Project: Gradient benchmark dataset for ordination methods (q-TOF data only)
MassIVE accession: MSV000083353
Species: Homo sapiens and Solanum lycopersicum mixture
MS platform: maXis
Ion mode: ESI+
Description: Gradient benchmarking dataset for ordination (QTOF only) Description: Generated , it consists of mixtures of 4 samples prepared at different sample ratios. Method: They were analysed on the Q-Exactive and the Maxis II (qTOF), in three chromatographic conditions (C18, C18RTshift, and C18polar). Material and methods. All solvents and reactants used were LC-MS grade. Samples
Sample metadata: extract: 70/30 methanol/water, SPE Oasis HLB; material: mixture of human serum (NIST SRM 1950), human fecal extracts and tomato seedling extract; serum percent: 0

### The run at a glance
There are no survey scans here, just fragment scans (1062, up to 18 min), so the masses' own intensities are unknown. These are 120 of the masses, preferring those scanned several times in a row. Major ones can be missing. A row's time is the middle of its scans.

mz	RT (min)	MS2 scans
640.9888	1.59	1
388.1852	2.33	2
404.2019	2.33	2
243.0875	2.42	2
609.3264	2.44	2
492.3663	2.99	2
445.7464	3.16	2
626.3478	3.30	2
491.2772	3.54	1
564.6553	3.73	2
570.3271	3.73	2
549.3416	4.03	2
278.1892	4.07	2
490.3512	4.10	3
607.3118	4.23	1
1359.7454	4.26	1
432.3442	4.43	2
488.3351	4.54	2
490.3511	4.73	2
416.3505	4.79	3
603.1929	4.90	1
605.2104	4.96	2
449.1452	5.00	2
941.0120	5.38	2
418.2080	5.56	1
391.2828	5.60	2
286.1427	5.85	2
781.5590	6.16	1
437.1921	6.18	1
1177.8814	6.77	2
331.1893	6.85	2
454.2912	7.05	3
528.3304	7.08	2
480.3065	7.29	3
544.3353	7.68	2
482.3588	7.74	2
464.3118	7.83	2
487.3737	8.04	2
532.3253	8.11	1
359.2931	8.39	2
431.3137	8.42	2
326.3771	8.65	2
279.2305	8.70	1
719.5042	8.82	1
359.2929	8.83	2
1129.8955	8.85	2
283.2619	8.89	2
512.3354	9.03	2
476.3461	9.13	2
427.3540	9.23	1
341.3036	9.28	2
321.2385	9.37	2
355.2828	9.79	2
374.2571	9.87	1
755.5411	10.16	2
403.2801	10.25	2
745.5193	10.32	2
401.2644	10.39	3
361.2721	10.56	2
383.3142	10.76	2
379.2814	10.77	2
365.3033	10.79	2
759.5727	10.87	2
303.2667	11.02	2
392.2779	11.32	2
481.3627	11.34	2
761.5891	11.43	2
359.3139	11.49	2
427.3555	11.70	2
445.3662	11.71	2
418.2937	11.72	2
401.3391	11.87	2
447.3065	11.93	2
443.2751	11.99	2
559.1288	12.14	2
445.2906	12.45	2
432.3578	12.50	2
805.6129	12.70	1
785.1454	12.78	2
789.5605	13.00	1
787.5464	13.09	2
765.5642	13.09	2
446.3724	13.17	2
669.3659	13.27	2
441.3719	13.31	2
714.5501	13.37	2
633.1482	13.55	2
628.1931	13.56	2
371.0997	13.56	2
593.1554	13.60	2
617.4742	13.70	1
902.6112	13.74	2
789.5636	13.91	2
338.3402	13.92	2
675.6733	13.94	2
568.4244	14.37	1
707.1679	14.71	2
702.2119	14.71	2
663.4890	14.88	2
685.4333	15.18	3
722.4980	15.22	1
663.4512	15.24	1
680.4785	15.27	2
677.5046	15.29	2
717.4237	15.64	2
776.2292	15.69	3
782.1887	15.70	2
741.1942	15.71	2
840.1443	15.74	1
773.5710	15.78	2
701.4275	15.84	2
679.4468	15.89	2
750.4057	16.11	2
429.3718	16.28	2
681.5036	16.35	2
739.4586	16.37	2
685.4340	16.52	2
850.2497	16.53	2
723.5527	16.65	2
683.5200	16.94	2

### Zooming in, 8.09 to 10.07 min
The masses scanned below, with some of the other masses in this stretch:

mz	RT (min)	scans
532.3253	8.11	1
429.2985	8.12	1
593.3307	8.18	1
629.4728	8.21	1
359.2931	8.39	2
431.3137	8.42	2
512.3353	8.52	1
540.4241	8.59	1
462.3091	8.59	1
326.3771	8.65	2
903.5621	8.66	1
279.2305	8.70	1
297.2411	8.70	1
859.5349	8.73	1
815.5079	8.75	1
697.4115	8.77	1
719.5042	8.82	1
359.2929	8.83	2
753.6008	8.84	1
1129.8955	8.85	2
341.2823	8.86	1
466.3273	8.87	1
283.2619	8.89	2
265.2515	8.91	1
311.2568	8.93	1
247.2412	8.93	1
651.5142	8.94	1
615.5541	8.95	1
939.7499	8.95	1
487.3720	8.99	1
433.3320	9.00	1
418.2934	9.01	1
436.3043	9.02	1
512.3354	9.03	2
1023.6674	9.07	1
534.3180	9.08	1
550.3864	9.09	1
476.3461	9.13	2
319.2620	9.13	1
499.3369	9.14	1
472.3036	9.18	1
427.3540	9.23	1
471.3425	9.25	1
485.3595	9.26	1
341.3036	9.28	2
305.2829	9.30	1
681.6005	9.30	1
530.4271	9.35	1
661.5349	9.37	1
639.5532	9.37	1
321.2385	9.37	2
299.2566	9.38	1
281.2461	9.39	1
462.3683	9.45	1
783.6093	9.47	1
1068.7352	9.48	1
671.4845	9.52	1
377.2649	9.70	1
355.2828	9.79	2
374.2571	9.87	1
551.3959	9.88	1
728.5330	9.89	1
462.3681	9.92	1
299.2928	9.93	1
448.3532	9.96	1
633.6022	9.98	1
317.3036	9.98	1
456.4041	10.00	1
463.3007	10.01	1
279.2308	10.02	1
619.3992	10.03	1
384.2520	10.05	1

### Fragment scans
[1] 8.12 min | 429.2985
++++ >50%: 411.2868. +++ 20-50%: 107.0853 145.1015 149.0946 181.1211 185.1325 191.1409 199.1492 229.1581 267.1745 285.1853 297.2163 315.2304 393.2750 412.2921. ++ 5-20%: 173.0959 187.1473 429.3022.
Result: C27H41O4+; most likely C27H40O4 as [M+H]+. No structure assigned.
Peak assignments: 429.3022 precursor; 411.2868 C27H39O3+ loss of H2O; 315.2304 C21H31O2+ loss of C6H10O2; 285.1853 C19H25O2+ loss of C8H16O2; 267.1745 C19H23O+ loss of C8H18O3; 229.1581 C16H21O+; 187.1473 C14H19+; 185.1325 C14H17+; 181.1211 C11H17O2+; 173.0959 C12H13O+; 145.1015 C11H13+; 107.0853 C8H11+
Chance of each structure for C27H40O4 [M+H]+: CC1CCC2(OC1)OC1CC3C4=C(CC(=O)C3(C)C1C2C)C1(C)CCC(O)CC1CC4 0.17; other 0.83

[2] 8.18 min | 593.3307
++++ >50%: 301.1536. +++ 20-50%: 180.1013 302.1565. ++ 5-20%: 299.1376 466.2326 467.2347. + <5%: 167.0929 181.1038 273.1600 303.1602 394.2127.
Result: C33H45N4O6+; most likely C33H44N4O6 as [M+H]+. No structure assigned. Class: Tetrapyrroles and derivatives.
Peak assignments: 466.2326 C26H32N3O5+ loss of C7H13NO; 301.1536 C17H21N2O3+; 299.1376 C17H19N2O3+; 180.1013 C10H14NO2+

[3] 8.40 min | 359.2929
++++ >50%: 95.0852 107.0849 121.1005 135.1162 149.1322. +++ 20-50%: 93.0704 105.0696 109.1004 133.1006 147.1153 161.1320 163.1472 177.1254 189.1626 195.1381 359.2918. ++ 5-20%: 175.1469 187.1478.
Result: The ion is C24H39O2+. Class: Steroids and steroid derivatives.
Peak assignments: 359.2918 precursor; 195.1381 C12H19O2+ loss of C12H20; 189.1626 C14H21+ loss of C10H18O2; 187.1478 C14H19+ loss of C10H20O2; 175.1469 C13H19+ loss of C11H20O2; 163.1472 C12H19+ loss of C12H20O2; 161.1320 C12H17+ loss of C12H22O2; 149.1322 C11H17+; 135.1162 C10H15+; 133.1006 C10H13+; 121.1005 C9H13+; 109.1004 C8H13+; 107.0849 C8H11+; 105.0696 C8H9+; 95.0852 C7H11+; 93.0704 C7H9+

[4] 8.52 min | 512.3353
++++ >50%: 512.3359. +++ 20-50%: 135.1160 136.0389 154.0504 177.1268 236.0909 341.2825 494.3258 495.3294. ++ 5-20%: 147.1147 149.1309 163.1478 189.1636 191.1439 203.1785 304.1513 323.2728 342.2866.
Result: C31H46NO5+; most likely C31H45NO5 as [M+H]+. No structure assigned. Class: Steroids and steroid derivatives.
Peak assignments: 512.3359 precursor; 494.3258 C31H44NO4+ loss of H2O; 341.2825 C24H37O+ loss of C7H9NO4; 323.2728 C24H35+ loss of C7H11NO5; 236.0909 C12H14NO4+; 203.1785 C15H23+; 189.1636 C14H21+; 177.1268 C12H17O+; 163.1478 C12H19+; 136.0389 C7H6NO2+; 135.1160 C10H15+
Chance of each structure for C31H45NO5 [M+H]+: CC(CCC(=O)Nc1ccc(O)c(C(=O)O)c1)C1CCC2C3CCC4CC(O)CCC4(C)C3CCC12C (in silico) 0.20; CC(CCC(=O)Nc1ccc(O)c(C(=O)O)c1)C1CCC2C3C(O)CC4CCCCC4(C)C3CCC12C 0.05; other 0.75

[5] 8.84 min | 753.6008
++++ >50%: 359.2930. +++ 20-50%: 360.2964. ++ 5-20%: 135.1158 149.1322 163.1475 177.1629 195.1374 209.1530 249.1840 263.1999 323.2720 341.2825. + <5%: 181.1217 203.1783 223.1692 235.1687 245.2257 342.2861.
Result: The ion is C48H81O6+. Class: Steroids and steroid derivatives.
Peak assignments: 359.2930 C24H39O2+; 341.2825 C24H37O+; 323.2720 C24H35+; 263.1999 C17H27O2+; 249.1840 C16H25O2+; 245.2257 C18H29+; 235.1687 C15H23O2+; 223.1692 C14H23O2+; 209.1530 C13H21O2+; 203.1783 C15H23+; 195.1374 C12H19O2+; 181.1217 C11H17O2+; 177.1629 C13H21+; 163.1475 C12H19+; 149.1322 C11H17+; 135.1158 C10H15+

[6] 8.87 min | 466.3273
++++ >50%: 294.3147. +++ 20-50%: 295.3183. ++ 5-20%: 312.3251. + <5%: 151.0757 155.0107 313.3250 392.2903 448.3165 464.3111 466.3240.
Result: C23H49NO6P+; most likely C23H48NO6P as [M+H]+. No structure assigned. Class: Glycerophospholipids.
Peak assignments: 466.3240 precursor; 312.3251 C20H42NO+ loss of C3H7O5P; 294.3147 C20H40N+ loss of C3H9O6P; 155.0107 C3H8O5P+
Chance of each structure for C23H48NO6P [M+H]+: CCCCCCCCC=CCCCCCCCCNCCOP(=O)(O)OCC(O)CO (in silico) 0.09; other 0.91

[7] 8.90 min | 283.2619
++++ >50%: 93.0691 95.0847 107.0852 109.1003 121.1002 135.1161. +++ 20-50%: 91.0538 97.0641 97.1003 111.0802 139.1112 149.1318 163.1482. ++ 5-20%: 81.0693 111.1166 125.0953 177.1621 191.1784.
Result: The ion is C18H35O2+. Class: Fatty Acyls.
Peak assignments: 149.1318 C11H17+; 139.1112 C9H15O+ loss of C9H20O; 135.1161 C10H15+; 125.0953 C8H13O+ loss of C10H22O; 121.1002 C9H13+; 111.1166 C8H15+ loss of C10H20O2; 111.0802 C7H11O+ loss of C11H24O; 109.1003 C8H13+ loss of C10H22O2; 107.0852 C8H11+; 97.1003 C7H13+ loss of C11H22O2; 97.0641 C6H9O+ loss of C12H26O; 95.0847 C7H11+ loss of C11H24O2; 93.0691 C7H9+; 91.0538 C7H7+; 81.0693 C6H9+

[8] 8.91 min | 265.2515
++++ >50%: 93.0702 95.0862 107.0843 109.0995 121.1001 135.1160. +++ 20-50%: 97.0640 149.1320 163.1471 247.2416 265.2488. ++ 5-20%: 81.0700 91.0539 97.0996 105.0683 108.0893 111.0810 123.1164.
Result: The ion is C18H33O+.
Peak assignments: 265.2488 precursor; 247.2416 C18H31+ loss of H2O; 163.1471 C12H19+ loss of C6H14O; 149.1320 C11H17+ loss of C7H16O; 135.1160 C10H15+ loss of C8H18O; 123.1164 C9H15+ loss of C9H18O; 121.1001 C9H13+ loss of C9H20O; 111.0810 C7H11O+ loss of C11H22; 107.0843 C8H11+ loss of C10H22O; 97.0640 C6H9O+ loss of C12H24; 95.0862 C7H11+ loss of C11H22O; 93.0702 C7H9+ loss of C11H24O; 91.0539 C7H7+; 81.0700 C6H9+ loss of C12H24O

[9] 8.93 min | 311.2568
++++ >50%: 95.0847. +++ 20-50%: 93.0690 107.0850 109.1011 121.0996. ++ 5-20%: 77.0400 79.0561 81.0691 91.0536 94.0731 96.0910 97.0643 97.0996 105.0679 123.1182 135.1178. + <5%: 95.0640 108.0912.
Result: The ion is C19H35O3+. Class: Fatty Acyls.
Peak assignments: 109.1011 C8H13+; 107.0850 C8H11+; 97.0643 C6H9O+; 95.0847 C7H11+; 93.0690 C7H9+; 91.0536 C7H7+; 81.0691 C6H9+

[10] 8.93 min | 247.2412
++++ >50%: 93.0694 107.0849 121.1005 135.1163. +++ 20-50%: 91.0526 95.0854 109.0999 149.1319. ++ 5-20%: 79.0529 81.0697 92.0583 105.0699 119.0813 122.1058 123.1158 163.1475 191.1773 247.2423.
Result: The ion is C18H31+.
Peak assignments: 247.2423 precursor; 163.1475 C12H19+ loss of C6H12; 149.1319 C11H17+ loss of C7H14; 135.1163 C10H15+ loss of C8H16; 123.1158 C9H15+ loss of C9H16; 121.1005 C9H13+ loss of C9H18; 109.0999 C8H13+ loss of C10H18; 107.0849 C8H11+ loss of C10H20; 105.0699 C8H9+ loss of C10H22; 95.0854 C7H11+ loss of C11H20; 93.0694 C7H9+ loss of C11H22; 81.0697 C6H9+ loss of C12H22

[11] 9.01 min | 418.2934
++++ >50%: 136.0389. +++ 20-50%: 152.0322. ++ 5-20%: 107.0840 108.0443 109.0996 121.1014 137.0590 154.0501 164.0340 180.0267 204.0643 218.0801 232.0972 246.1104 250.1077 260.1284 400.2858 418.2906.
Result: The ion is C25H40NO4+. Class: Benzene and substituted derivatives.
Peak assignments: 418.2906 precursor; 260.1284 C15H18NO3+ loss of C10H22O; 250.1077 C13H16NO4+ loss of C12H24; 232.0972 C13H14NO3+ loss of C12H26O; 218.0801 C12H12NO3+; 204.0643 C11H10NO3+; 164.0340 C8H6NO3+; 154.0501 C7H8NO3+; 137.0590 C8H9O2+; 136.0389 C7H6NO2+; 121.1014 C9H13+; 108.0443 C6H6NO+

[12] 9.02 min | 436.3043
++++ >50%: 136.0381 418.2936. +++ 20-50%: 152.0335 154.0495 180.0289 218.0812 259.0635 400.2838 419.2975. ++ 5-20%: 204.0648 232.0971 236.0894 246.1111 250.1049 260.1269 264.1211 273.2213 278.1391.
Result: C25H42NO5+; most likely C25H41NO5 as [M+H]+. No structure assigned. Class: Benzene and substituted derivatives.
Peak assignments: 418.2936 C25H40NO4+ loss of H2O; 400.2838 C25H38NO3+ loss of 2 H2O; 278.1391 C15H20NO4+ loss of C10H22O; 273.2213 C19H29O+ loss of C6H13NO4; 264.1211 C14H18NO4+ loss of C11H24O; 232.0971 C13H14NO3+; 218.0812 C12H12NO3+; 204.0648 C11H10NO3+; 180.0289 C8H6NO4+; 154.0495 C7H8NO3+; 152.0335 C7H6NO3+; 136.0381 C7H6NO2+
Chance of each structure for C25H41NO5 [M+H]+: CCCCCCC(O)CCCCCCCCCCC(=O)Nc1ccc(O)c(C(=O)O)c1 (in silico) 0.21; other 0.79

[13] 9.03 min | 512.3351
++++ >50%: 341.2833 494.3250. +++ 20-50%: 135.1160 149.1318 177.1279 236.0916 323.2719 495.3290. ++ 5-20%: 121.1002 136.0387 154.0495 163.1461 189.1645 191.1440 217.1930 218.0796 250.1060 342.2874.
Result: C31H46NO5+; most likely C31H45NO5 as [M+H]+. No structure assigned. Class: Steroids and steroid derivatives.
Peak assignments: 494.3250 C31H44NO4+ loss of H2O; 341.2833 C24H37O+ loss of C7H9NO4; 323.2719 C24H35+ loss of C7H11NO5; 250.1060 C13H16NO4+; 236.0916 C12H14NO4+; 218.0796 C12H12NO3+; 177.1279 C12H17O+; 154.0495 C7H8NO3+; 149.1318 C11H17+; 136.0387 C7H6NO2+; 135.1160 C10H15+; 121.1002 C9H13+
Chance of each structure for C31H45NO5 [M+H]+: CC(CCC(=O)Nc1ccc(O)c(C(=O)O)c1)C1CCC2C3CCC4CC(O)CCC4(C)C3CCC12C (in silico) 0.17; CC(CCC(=O)Nc1ccc(O)c(C(=O)O)c1)C1CCC2C3C(O)CC4CCCCC4(C)C3CCC12C 0.06; other 0.77

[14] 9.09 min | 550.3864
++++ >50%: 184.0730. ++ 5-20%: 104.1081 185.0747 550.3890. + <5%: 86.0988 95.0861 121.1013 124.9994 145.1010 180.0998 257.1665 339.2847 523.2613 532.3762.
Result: Lipid: LPC 20:1 (C28H56NO7P, [M+H]+).
Peak assignments: 550.3890 precursor; 532.3762 C28H55NO6P+ loss of H2O; 184.0730 C5H15NO4P+

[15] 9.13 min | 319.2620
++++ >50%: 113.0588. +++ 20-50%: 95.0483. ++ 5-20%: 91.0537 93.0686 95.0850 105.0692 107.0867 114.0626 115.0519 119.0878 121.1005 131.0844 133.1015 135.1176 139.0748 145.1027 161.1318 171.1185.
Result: The ion is C21H35O2+.
Peak assignments: 161.1318 C12H17+ loss of C9H18O2; 139.0748 C8H11O2+ loss of C13H24; 133.1015 C10H13+ loss of C11H22O2; 131.0844 C10H11+ loss of C11H24O2; 121.1005 C9H13+ loss of C12H22O2; 113.0588 C6H9O2+; 105.0692 C8H9+; 95.0850 C7H11+; 95.0483 C6H7O+; 91.0537 C7H7+

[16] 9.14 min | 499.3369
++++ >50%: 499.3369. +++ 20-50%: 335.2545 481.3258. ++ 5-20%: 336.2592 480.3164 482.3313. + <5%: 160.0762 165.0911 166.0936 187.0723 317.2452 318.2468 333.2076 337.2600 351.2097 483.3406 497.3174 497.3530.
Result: C29H48NaO5+; most likely C29H48O5 as [M+Na]+. No structure assigned. Class: Prenol lipids.
Peak assignments: 499.3369 precursor; 481.3258 C29H46NaO4+ loss of H2O; 335.2545 C19H36NaO3+ loss of C10H12O2; 187.0723 C10H12NaO2+; 165.0911 C10H13O2+
Chance of each structure for C29H48O5 [M+Na]+: CC1=C(C)C(=O)C(CCC(C)(O)CCCC(C)CCCC(C)CCCC(C)C(=O)O)=C(C)C1=O 0.20; Cc1c(C)c2c(c(C)c1O)CCC(C)(CCCC(C)CCCC(C)(O)CCCC(C)C(=O)O)O2 (in silico) 0.14; other 0.66

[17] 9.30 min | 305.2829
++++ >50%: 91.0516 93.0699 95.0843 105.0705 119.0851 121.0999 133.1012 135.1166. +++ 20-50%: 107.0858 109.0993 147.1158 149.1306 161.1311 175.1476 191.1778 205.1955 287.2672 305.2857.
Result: The ion is C21H37O+. This ion alone may not settle the call.
Peak assignments: 305.2857 precursor; 205.1955 C15H25+ loss of C6H12O; 175.1476 C13H19+ loss of C8H18O; 161.1311 C12H17+ loss of C9H20O; 147.1158 C11H15+ loss of C10H22O; 135.1166 C10H15+ loss of C11H22O; 133.1012 C10H13+ loss of C11H24O; 121.0999 C9H13+ loss of C12H24O; 119.0851 C9H11+ loss of C12H26O; 107.0858 C8H11+ loss of C13H26O; 105.0705 C8H9+; 93.0699 C7H9+

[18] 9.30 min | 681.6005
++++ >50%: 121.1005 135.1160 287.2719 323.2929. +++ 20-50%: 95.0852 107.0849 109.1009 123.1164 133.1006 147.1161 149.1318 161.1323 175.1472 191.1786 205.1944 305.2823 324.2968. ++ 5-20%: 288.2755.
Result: The ion is C42H81O6+.
Peak assignments: 323.2929 C21H39O2+; 305.2823 C21H37O+; 287.2719 C21H35+; 205.1944 C15H25+; 191.1786 C14H23+; 175.1472 C13H19+; 161.1323 C12H17+; 149.1318 C11H17+; 147.1161 C11H15+; 135.1160 C10H15+; 133.1006 C10H13+; 123.1164 C9H15+; 121.1005 C9H13+; 109.1009 C8H13+; 107.0849 C8H11+; 95.0852 C7H11+

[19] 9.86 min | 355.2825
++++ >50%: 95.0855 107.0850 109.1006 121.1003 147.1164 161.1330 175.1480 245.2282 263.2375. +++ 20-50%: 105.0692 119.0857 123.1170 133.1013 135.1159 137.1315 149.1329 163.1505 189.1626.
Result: C21H39O4+; most likely C21H38O4 as [M+H]+. No structure assigned.
Peak assignments: 263.2375 C18H31O+ loss of C3H8O3; 189.1626 C14H21+; 175.1480 C13H19+; 149.1329 C11H17+; 147.1164 C11H15+; 137.1315 C10H17+; 135.1159 C10H15+; 133.1013 C10H13+; 123.1170 C9H15+; 121.1003 C9H13+; 119.0857 C9H11+; 109.1006 C8H13+; 107.0850 C8H11+; 105.0692 C8H9+; 95.0855 C7H11+

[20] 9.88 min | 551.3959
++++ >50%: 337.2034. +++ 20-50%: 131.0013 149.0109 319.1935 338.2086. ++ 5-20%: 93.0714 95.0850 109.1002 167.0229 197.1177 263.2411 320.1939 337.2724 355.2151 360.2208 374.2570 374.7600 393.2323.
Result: Fragments with one fitting formula: 109.1002 C8H13+, 95.0850 C7H11+. Formula: undetermined. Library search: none.

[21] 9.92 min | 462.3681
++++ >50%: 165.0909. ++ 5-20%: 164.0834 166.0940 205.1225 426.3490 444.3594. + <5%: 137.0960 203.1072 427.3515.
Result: Mass differences fit 2 H2O to 426.3490. Tentative formulas, best first: C25H53NO4P+ 0.85. The first would be C25H52NO4P as [M+H]+. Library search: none.

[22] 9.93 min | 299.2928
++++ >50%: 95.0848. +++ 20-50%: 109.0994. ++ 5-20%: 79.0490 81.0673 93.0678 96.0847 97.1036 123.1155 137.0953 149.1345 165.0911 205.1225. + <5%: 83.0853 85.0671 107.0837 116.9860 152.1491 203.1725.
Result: Tentative composition C19H39O2+. This ion alone may not settle the call.
Peak assignments: 123.1155 C9H15+; 95.0848 C7H11+; 83.0853 C6H11+

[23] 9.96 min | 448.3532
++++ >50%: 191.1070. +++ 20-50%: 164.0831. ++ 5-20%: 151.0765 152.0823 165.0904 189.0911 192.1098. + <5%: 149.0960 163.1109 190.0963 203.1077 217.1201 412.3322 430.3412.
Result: Tentative formulas, best first: C24H51NO4P+ 0.48; C26H46N3O3+ 0.08. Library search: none.

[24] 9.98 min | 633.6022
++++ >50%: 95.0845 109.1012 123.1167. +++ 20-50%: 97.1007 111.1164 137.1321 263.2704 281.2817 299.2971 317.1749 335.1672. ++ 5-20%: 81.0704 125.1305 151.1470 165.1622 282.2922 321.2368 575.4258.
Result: Tentative composition C38H81O6+. This ion alone may not settle the call.
Peak assignments: 151.1470 C11H19+; 137.1321 C10H17+; 123.1167 C9H15+; 111.1164 C8H15+; 109.1012 C8H13+; 97.1007 C7H13+; 95.0845 C7H11+; 81.0704 C6H9+

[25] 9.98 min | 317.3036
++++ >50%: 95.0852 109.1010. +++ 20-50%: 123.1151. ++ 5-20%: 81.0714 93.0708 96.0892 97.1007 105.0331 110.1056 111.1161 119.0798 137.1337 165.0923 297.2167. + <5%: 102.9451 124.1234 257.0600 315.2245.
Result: Tentative composition C19H41O3+. This ion alone may not settle the call.
Peak assignments: 111.1161 C8H15+; 109.1010 C8H13+; 97.1007 C7H13+; 95.0852 C7H11+

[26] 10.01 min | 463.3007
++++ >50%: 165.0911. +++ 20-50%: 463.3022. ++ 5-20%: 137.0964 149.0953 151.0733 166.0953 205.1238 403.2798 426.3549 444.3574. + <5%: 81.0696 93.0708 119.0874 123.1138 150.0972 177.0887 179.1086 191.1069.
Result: Mass differences fit C2H4O2 to 403.2798. Fragments with one fitting formula: 165.0911 C10H13O2+, 137.0964 C9H13O+. Formula: undetermined. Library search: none.

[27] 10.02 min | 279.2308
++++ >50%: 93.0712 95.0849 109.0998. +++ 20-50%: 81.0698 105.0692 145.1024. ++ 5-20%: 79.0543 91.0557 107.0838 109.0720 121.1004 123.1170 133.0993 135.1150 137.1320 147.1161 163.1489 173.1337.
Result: Fragments with one fitting formula: 147.1161 C11H15+, 137.1320 C10H17+, 123.1170 C9H15+, 121.1004 C9H13+, 105.0692 C8H9+, 95.0849 C7H11+, 81.0698 C6H9+, 79.0543 C6H7+. Formula: undetermined. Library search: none.

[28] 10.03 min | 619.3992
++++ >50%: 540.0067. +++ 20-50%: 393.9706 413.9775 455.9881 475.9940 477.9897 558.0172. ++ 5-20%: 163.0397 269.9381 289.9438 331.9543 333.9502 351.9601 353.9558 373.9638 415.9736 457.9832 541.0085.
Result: Tentative composition C30H60NaO11+. Some main peaks are unassigned, so the spectrum may be mixed.

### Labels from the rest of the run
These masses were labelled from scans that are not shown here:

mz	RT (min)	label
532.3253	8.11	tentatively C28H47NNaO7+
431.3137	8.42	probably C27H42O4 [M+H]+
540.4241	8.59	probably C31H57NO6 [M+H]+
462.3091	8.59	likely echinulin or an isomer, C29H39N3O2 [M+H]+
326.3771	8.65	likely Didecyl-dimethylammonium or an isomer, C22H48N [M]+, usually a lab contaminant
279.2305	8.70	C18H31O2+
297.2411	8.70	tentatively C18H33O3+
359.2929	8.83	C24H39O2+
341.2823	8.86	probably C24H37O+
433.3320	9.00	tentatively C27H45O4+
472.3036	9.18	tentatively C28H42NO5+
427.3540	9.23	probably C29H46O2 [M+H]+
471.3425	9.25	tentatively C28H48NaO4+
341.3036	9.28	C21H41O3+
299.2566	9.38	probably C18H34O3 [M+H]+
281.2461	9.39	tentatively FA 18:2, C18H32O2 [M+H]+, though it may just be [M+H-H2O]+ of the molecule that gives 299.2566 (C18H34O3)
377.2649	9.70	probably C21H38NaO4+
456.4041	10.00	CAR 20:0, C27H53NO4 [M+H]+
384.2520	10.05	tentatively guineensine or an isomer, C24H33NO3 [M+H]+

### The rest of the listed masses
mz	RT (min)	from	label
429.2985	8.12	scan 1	probably C27H40O4 [M+H]+
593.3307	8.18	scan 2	probably C33H44N4O6 [M+H]+
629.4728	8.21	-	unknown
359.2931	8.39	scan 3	C24H39O2+
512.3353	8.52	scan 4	probably C31H45NO5 [M+H]+
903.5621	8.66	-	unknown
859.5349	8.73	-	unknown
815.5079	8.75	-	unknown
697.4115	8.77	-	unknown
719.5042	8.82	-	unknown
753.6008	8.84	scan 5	C48H81O6+
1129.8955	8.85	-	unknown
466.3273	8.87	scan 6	probably C23H48NO6P [M+H]+
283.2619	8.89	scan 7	C18H35O2+
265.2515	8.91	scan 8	C18H33O+
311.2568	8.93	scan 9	C19H35O3+
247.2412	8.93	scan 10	C18H31+
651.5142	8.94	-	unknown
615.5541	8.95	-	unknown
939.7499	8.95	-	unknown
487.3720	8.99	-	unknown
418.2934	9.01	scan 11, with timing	probably [M+H-H2O]+ of the molecule that gives 436.3043 (C25H41NO5)
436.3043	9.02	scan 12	probably C25H41NO5 [M+H]+
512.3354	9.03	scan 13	probably C31H45NO5 [M+H]+
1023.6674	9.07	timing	probably [2M+H]+ of the molecule that gives 512.3354 (C31H45NO5)
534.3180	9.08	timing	probably [M+Na]+ of the molecule that gives 512.3354 (C31H45NO5)
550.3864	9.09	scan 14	LPC 20:1, C28H56NO7P [M+H]+
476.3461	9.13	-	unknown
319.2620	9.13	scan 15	C21H35O2+
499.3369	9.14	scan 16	probably C29H48O5 [M+Na]+
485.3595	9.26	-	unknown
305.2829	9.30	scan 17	probably C21H37O+
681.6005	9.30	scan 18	C42H81O6+
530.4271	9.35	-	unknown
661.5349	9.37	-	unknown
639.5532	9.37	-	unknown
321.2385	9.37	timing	probably [M+Na]+ of the molecule that gives 299.2566 (C18H34O3)
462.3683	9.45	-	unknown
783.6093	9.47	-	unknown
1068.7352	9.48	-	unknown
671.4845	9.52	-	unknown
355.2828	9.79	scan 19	probably C21H38O4 [M+H]+
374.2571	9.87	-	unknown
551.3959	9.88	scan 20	unknown
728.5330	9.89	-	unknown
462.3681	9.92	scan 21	unknown
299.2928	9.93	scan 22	tentatively C19H39O2+
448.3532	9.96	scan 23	unknown
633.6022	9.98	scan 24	tentatively C38H81O6+
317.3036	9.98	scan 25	tentatively C19H41O3+
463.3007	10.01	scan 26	unknown
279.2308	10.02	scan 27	unknown
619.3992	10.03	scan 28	tentatively C30H60NaO11+ (the spectrum may be mixed)

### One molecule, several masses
- At 9.02 min, 2 masses probably come from one molecule, C25H41NO5: 436.3043 [M+H]+ and 418.2934 [M+H-H2O]+.
- At 9.03 min, 3 masses probably come from one molecule, C31H45NO5: 512.3354 [M+H]+, 534.3180 [M+Na]+ and 1023.6674 [2M+H]+.
- At 9.38 min, 2 masses probably come from one molecule, C18H34O3: 299.2566 [M+H]+ and 321.2385 [M+Na]+.